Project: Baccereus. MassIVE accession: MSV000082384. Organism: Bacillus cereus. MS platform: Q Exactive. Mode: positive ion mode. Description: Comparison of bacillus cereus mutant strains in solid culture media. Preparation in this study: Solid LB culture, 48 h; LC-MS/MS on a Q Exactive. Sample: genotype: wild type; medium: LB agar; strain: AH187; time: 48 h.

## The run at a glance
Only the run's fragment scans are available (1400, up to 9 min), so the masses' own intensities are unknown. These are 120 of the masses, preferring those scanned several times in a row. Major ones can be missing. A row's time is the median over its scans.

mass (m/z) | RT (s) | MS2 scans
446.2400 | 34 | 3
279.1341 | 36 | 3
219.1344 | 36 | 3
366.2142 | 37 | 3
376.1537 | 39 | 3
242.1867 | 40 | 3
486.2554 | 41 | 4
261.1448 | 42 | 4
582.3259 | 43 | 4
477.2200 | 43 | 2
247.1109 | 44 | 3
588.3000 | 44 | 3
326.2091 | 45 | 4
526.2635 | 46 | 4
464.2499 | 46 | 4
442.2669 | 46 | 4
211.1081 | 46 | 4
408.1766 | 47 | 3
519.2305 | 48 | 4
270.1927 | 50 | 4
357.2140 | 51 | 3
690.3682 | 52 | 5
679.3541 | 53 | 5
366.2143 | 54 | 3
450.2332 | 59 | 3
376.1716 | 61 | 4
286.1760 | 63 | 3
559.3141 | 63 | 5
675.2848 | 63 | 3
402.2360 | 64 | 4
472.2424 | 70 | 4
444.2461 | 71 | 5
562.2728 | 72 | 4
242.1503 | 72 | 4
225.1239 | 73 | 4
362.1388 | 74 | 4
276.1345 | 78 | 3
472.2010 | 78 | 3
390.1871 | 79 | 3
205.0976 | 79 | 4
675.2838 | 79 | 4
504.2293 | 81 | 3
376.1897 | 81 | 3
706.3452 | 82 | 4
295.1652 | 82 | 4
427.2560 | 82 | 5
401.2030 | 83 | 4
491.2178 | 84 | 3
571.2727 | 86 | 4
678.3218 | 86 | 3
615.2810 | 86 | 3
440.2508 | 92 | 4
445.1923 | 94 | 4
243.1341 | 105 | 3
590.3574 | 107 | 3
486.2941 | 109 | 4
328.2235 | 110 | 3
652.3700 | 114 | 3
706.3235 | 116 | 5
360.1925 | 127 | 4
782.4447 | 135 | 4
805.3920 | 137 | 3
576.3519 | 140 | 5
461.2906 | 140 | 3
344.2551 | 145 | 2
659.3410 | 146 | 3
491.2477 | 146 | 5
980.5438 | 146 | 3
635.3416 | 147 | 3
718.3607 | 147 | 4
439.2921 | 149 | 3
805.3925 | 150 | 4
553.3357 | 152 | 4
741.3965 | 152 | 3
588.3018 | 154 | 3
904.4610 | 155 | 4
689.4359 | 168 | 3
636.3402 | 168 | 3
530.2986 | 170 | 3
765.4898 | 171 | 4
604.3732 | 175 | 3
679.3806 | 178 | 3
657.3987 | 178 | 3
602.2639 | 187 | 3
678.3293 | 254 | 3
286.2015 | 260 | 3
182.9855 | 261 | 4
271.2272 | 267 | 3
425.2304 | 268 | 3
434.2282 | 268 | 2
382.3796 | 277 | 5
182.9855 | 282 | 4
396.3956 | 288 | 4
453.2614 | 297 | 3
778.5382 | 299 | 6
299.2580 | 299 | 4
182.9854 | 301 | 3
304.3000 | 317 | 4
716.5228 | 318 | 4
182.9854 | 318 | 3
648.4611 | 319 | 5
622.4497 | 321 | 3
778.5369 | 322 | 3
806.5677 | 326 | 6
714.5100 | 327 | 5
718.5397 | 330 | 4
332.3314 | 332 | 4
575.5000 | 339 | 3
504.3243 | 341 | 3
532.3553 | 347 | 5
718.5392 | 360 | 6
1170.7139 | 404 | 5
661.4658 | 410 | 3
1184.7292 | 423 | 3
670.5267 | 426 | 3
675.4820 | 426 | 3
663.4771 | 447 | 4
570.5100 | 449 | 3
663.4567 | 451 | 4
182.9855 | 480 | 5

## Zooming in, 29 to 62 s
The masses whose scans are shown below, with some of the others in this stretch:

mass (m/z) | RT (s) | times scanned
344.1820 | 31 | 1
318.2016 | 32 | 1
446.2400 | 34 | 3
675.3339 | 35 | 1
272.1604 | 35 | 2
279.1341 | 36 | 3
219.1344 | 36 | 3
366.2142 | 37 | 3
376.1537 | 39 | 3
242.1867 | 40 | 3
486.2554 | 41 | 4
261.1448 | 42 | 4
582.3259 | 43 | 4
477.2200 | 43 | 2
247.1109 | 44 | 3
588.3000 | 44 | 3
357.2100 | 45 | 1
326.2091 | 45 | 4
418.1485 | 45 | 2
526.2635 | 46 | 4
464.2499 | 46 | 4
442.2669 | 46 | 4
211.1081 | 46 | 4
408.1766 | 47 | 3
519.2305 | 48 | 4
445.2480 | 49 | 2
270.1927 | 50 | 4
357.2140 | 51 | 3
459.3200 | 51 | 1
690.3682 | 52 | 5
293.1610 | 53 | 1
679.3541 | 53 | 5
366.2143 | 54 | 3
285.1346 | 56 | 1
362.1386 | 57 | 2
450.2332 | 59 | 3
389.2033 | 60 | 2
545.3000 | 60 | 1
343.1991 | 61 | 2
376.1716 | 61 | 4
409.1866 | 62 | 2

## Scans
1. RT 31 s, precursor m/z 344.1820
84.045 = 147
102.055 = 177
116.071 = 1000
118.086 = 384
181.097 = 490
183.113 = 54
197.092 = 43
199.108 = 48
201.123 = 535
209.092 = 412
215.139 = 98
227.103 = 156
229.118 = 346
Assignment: [M+H]+ of C15H25N3O6; probably Glu-Val-Pro, CC(C)C(NC(=O)C(N)CCC(=O)O)C(=O)N1CCCC1C(=O)O or a near isomer. Confidence 0.72. Likely class: Carboxylic acids and derivatives.
Fragment ions: 229.118 C10H17N2O4+; 227.103 C10H15N2O4+; 215.139 C10H19N2O3+; 209.092 C10H13N2O3+; 201.123 C9H17N2O3+; 199.108 C9H15N2O3+; 197.092 C9H13N2O3+; 183.113 C9H15N2O2+; 181.097 C9H13N2O2+; 118.086 C5H12NO2+; 116.071 C5H10NO2+; 102.055 C4H8NO2+; 84.045 C4H6NO+

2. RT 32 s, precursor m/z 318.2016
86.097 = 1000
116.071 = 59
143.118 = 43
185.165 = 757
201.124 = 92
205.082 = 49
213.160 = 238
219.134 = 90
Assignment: Tentatively Ile-Ser-Val, CCC(C)C(N)C(=O)NC(CO)C(=O)NC(C(=O)O)C(C)C or a related isomer (C14H27N3O5, [M+H]+). Confidence 0.51.
Fragment ions: 219.134 C9H19N2O4+ (loss of C5H9NO); 213.160 C11H21N2O2+; 205.082 C7H13N2O5+; 201.124 C9H17N2O3+; 185.165 C10H21N2O+; 143.118 C7H15N2O+; 116.071 C5H10NO2+; 86.097 C5H12N+

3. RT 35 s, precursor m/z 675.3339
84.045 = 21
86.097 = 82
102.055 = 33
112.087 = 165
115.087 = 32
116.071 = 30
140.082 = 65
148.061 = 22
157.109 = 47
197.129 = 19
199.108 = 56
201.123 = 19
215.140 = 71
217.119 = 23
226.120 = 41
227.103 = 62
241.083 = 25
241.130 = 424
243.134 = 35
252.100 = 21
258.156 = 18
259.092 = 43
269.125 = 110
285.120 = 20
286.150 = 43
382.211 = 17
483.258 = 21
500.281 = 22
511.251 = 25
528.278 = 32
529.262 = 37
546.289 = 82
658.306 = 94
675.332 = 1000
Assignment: Likely formula C27H46N8O12 ([M+H]+, ion C27H47N8O12+). Confidence 0.85. Likely class: Polypeptides.
Chance of each structure for C27H46N8O12 [M+H]+: CCC(C)C(NC(=O)C(CCC(=O)O)NC(=O)C(N)CCCNC(=N)N)C(=O)NC(CCC(=O)O)C(=O)NC(CCC(=O)O)C(=O)O (in silico) (9%); CC(C)CC(NC(=O)C(CCC(=O)O)NC(=O)C(N)CCCN=C(N)N)C(=O)NC(CCC(=O)O)C(=O)NC(CCC(=O)O)C(=O)O (8%); other (83%)
Fragment ions: 675.332 C27H47N8O12+ (precursor); 658.306 C27H44N7O12+ (loss of NH3); 546.289 C22H40N7O9+; 529.262 C22H37N6O9+; 269.125 C11H17N4O4+; 259.092 C10H15N2O6+; 258.156 C10H20N5O3+; 252.100 C12H10N7+; 241.130 C10H17N4O3+; 227.103 C10H15N2O4+; 226.120 C10H16N3O3+; 215.140 C10H19N2O3+; 201.123 C9H17N2O3+; 199.108 C9H15N2O3+; 197.129 C10H17N2O2+; 157.109 C6H13N4O+; 148.061 C5H10NO4+; 140.082 C6H10N3O+; 116.071 C5H10NO2+; 115.087 C5H11N2O+; 112.087 C5H10N3+; 102.055 C4H8NO2+; 86.097 C5H12N+; 84.045 C4H6NO+

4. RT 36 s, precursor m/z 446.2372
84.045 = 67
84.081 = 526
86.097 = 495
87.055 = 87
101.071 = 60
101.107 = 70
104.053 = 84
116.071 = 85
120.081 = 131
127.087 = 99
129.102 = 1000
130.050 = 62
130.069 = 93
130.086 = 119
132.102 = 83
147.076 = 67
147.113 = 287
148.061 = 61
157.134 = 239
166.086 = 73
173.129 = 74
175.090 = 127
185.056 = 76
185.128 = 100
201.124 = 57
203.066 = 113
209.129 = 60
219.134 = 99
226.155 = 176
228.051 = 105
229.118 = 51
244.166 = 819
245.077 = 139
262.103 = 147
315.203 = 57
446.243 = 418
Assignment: Ion formula probably C20H33N5NaO5+. Another ion of the same compound would help confirm this. Confidence 0.74.
Fragment ions: 446.243 C20H33N5NaO5+ (precursor); 315.203 C14H27N4O4+; 262.103 C10H15N4NaO3+•; 244.166 C11H22N3O3+; 229.118 C10H17N2O4+; 228.051 C10H9N2NaO3+•; 226.155 C11H20N3O2+; 219.134 C9H19N2O4+; 203.066 C7H11N2O5+; 201.124 C9H17N2O3+; 185.128 C9H17N2O2+; 185.056 C7H9N2O4+; 173.129 C8H17N2O2+; 166.086 C9H12NO2+; 157.134 C8H17N2O+; 148.061 C5H10NO4+; 147.113 C6H15N2O2+; 147.076 C5H11N2O3+; 132.102 C6H14NO2+; 130.086 C6H12NO2+; 130.050 C5H8NO3+; 129.102 C6H13N2O+; 127.087 C6H11N2O+; 120.081 C8H10N+; 116.071 C5H10NO2+; 101.107 C5H13N2+; 101.071 C4H9N2O+; 87.055 C3H7N2O+; 86.097 C5H12N+; 84.081 C5H10N+; 84.045 C4H6NO+

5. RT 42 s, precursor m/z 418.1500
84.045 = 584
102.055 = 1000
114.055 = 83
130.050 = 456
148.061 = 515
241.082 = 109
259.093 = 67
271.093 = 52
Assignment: Small ions: 148.061 C5H10NO4+, 130.050 C5H8NO3+, 114.055 C5H8NO2+, 102.055 C4H8NO2+, 84.045 C4H6NO+. Commonly read as 84.045 (glutamate or glutamine fragment), though other structures fit. No confident formula. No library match.

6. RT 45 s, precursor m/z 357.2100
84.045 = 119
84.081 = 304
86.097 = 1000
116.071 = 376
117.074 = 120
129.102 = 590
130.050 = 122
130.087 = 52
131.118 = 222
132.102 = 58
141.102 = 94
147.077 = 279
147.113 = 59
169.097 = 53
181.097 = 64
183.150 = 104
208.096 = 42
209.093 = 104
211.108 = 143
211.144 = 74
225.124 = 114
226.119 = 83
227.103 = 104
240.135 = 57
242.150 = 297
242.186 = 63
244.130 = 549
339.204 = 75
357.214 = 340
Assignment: Small ions: 147.113 C6H15N2O2+, 147.077 C5H11N2O3+, 141.102 C7H13N2O+, 132.102 C6H14NO2+, 131.118 C6H15N2O+, 130.087 C6H12NO2+, 130.050 C5H8NO3+, 129.102 C6H13N2O+, 116.071 C5H10NO2+, 86.097 C5H12N+, 84.081 C5H10N+, 84.045 C4H6NO+. Commonly read as 86.097 (leucine or isoleucine immonium), 84.081 (lysine or pipecolate immonium), though other structures fit. No confident formula. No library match.

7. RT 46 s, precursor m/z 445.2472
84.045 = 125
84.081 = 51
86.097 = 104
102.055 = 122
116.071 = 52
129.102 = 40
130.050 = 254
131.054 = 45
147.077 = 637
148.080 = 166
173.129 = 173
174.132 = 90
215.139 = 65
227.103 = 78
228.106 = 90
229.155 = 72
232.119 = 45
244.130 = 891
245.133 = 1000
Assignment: Small ions: 173.129 C8H17N2O2+, 147.077 C5H11N2O3+, 130.050 C5H8NO3+, 116.071 C5H10NO2+, 102.055 C4H8NO2+, 86.097 C5H12N+, 84.081 C5H10N+, 84.045 C4H6NO+. No confident formula. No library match.

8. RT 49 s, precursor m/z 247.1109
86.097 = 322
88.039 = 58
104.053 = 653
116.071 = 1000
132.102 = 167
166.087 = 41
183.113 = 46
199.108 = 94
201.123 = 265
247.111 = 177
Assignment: [M+H]+ of C10H18N2O3S; probably Methionylproline, CSCCC(N)C(=O)N1CCCC1C(=O)O or a near isomer. Confidence 0.70. Likely class: Carboxylic acids and derivatives.
Fragment ions: 247.111 C10H19N2O3S+ (precursor); 201.123 C9H17N2O3+ (loss of CH2S); 199.108 C9H15N2O3+ (loss of CH4S); 183.113 C9H15N2O2+ (loss of CH4OS); 166.087 C9H12NO2+; 132.102 C6H14NO2+; 116.071 C5H10NO2+; 104.053 C4H10NS+; 88.039 C3H6NO2+; 86.097 C5H12N+

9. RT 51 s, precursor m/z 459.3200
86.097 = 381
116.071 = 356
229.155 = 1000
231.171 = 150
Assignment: Small ions: 116.071 C5H10NO2+, 86.097 C5H12N+. Commonly read as 86.097 (leucine or isoleucine immonium), though other structures fit. No confident formula. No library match.

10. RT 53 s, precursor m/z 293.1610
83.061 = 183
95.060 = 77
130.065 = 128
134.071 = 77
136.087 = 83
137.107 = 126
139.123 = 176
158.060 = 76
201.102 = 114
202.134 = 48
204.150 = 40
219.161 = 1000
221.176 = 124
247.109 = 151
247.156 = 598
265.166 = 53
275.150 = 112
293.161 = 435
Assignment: Composition C14H21N4O3+; not identified further. Confidence 0.93. Likely class: Carboxylic acids and derivatives. A better scan would help confirm this.
Fragment ions: 293.161 C14H21N4O3+ (precursor); 275.150 C14H19N4O2+ (loss of H2O); 265.166 C13H21N4O2+ (loss of CO); 247.156 C13H19N4O+ (loss of CH2O2); 247.109 C13H15N2O3+ (loss of CH6N2); 221.176 C12H21N4+ (loss of C2O3); 219.161 C12H19N4+ (loss of C2H2O3); 204.150 C12H18N3+ (loss of C2H3NO3); 202.134 C12H16N3+ (loss of C2H5NO3); 201.102 C12H13N2O+ (loss of C2H8N2O2); 158.060 C10H8NO+; 139.123 C8H15N2+; 137.107 C8H13N2+; 136.087 C7H10N3+; 134.071 C7H8N3+; 130.065 C9H8N+; 95.060 C5H7N2+; 83.061 C4H7N2+

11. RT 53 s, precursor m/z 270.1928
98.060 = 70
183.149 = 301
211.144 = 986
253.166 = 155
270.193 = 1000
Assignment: Tentatively cyclo(L-Leu-Arg), CC(C)CC1NC(=O)C(CCCNC(=N)N)NC1=O or a related isomer (C12H23N5O2, [M+H]+). Confidence 0.51. Likely class: Carboxylic acids and derivatives.
Chance of each structure for C12H23N5O2 [M+H]+: cyclo(L-Leu-Arg), CC(C)CC1NC(=O)C(CCCNC(=N)N)NC1=O (42%); CCC(C)C1NC(=O)C(CCCNC(=N)N)NC1=O (in silico) (8%); other (50%)
Fragment ions: 270.193 C12H24N5O2+ (precursor); 253.166 C12H21N4O2+ (loss of NH3); 211.144 C11H19N2O2+ (loss of CH5N3); 183.149 C10H19N2O+ (loss of C2H5N3O); 98.060 C5H8NO+

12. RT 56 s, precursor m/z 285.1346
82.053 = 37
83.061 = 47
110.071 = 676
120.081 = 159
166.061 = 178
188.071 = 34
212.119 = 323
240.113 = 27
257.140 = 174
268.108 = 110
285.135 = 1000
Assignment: [M+H]+ of C15H16N4O2; probably CYCLO(-HIS-PHE), O=C1NC(Cc2cnc[nH]2)C(=O)NC1Cc1ccccc1 or a near isomer. Confidence 0.71. Likely class: Carboxylic acids and derivatives.
Fragment ions: 285.135 C15H17N4O2+ (precursor); 268.108 C15H14N3O2+ (loss of NH3); 257.140 C14H17N4O+ (loss of CO); 240.113 C14H14N3O+ (loss of CH3NO); 212.119 C13H14N3+ (loss of C2H3NO2); 188.071 C11H10NO2+ (loss of C4H7N3); 166.061 C7H8N3O2+; 120.081 C8H10N+; 110.071 C5H8N3+; 83.061 C4H7N2+

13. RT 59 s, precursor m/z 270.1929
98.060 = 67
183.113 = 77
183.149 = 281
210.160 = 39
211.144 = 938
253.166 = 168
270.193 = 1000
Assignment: Tentatively cyclo(L-Leu-Arg), CC(C)CC1NC(=O)C(CCCNC(=N)N)NC1=O or a related isomer (C12H23N5O2, [M+H]+). Confidence 0.50. Likely class: Carboxylic acids and derivatives.
Chance of each structure for C12H23N5O2 [M+H]+: cyclo(L-Leu-Arg), CC(C)CC1NC(=O)C(CCCNC(=N)N)NC1=O (42%); CCC(C)C1NC(=O)C(CCCNC(=N)N)NC1=O (in silico) (8%); other (50%)
Fragment ions: 270.193 C12H24N5O2+ (precursor); 253.166 C12H21N4O2+ (loss of NH3); 211.144 C11H19N2O2+ (loss of CH5N3); 210.160 C11H20N3O+ (loss of CH4N2O); 183.149 C10H19N2O+ (loss of C2H5N3O); 183.113 C9H15N2O2+ (loss of C3H9N3); 98.060 C5H8NO+

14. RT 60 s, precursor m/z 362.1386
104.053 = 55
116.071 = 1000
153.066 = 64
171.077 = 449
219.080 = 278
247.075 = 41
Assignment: Tentatively Asp-Met-Pro, CSCCC(NC(=O)C(N)CC(=O)O)C(=O)N1CCCC1C(=O)O or a related isomer (C14H23N3O6S, [M+H]+). Confidence 0.53. Likely class: Carboxylic acids and derivatives.
Chance of each structure for C14H23N3O6S [M+H]+: Asp-Met-Pro, CSCCC(NC(=O)C(N)CC(=O)O)C(=O)N1CCCC1C(=O)O (41%); Met-Asp-Pro, CSCCC(N)C(=O)NC(CC(=O)O)C(=O)N1CCCC1C(=O)O (4%); other (55%)
Fragment ions: 247.075 C9H15N2O4S+; 219.080 C8H15N2O3S+; 171.077 C7H11N2O3+; 153.066 C7H9N2O2+; 116.071 C5H10NO2+; 104.053 C4H10NS+

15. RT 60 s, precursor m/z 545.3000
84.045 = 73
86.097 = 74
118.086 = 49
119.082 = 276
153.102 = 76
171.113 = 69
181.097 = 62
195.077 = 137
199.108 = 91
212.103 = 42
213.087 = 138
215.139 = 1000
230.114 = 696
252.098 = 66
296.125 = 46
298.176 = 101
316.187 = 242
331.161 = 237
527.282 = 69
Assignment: Small ions: 171.113 C8H15N2O2+, 153.102 C8H13N2O+, 119.082 C4H11N2O2+, 86.097 C5H12N+, 84.045 C4H6NO+. No confident formula. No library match.

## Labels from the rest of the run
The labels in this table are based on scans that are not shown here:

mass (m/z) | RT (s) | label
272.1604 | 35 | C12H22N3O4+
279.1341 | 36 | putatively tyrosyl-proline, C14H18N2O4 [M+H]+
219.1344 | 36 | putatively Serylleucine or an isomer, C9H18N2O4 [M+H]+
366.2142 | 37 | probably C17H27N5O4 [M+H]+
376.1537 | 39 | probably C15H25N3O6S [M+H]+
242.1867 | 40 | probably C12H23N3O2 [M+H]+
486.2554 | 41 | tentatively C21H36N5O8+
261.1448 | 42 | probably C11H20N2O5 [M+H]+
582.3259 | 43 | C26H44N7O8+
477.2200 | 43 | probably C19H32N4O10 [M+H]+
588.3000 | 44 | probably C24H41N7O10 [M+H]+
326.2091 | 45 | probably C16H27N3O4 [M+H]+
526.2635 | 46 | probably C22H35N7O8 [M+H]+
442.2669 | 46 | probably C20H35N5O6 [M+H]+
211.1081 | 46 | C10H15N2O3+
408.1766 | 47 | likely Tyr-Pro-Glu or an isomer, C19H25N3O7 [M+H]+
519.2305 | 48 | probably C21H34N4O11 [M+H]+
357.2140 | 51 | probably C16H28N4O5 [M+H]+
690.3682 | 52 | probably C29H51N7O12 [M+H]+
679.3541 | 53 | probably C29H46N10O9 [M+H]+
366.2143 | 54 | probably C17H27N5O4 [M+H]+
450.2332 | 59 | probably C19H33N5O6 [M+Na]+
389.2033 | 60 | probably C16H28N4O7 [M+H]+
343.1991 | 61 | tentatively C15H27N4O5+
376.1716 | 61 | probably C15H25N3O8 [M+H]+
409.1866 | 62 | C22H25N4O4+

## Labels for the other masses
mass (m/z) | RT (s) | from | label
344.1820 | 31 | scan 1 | likely Glu-Val-Pro or an isomer, C15H25N3O6 [M+H]+
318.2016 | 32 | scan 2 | tentatively Ile-Ser-Val or an isomer, C14H27N3O5 [M+H]+
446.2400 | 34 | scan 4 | tentatively C20H33N5NaO5+
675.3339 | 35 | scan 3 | probably C27H46N8O12 [M+H]+
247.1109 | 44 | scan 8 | likely Methionylproline or an isomer, C10H18N2O3S [M+H]+
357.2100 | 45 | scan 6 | unlabelled
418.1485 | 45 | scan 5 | unlabelled
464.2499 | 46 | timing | probably [M+Na]+ of the molecule that gives 442.2669 (C20H35N5O6)
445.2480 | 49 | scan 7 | unlabelled
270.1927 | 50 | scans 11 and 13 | tentatively cyclo(L-Leu-Arg) or an isomer, C12H23N5O2 [M+H]+
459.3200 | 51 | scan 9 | unlabelled
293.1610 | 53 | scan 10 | probably C14H21N4O3+
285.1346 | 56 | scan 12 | likely CYCLO(-HIS-PHE) or an isomer, C15H16N4O2 [M+H]+
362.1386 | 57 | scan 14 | tentatively Asp-Met-Pro or an isomer, C14H23N3O6S [M+H]+
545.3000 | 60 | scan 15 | unlabelled

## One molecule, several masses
- At 46 s, 2 masses probably come from one molecule, C20H35N5O6: 442.2669 [M+H]+ and 464.2499 [M+Na]+.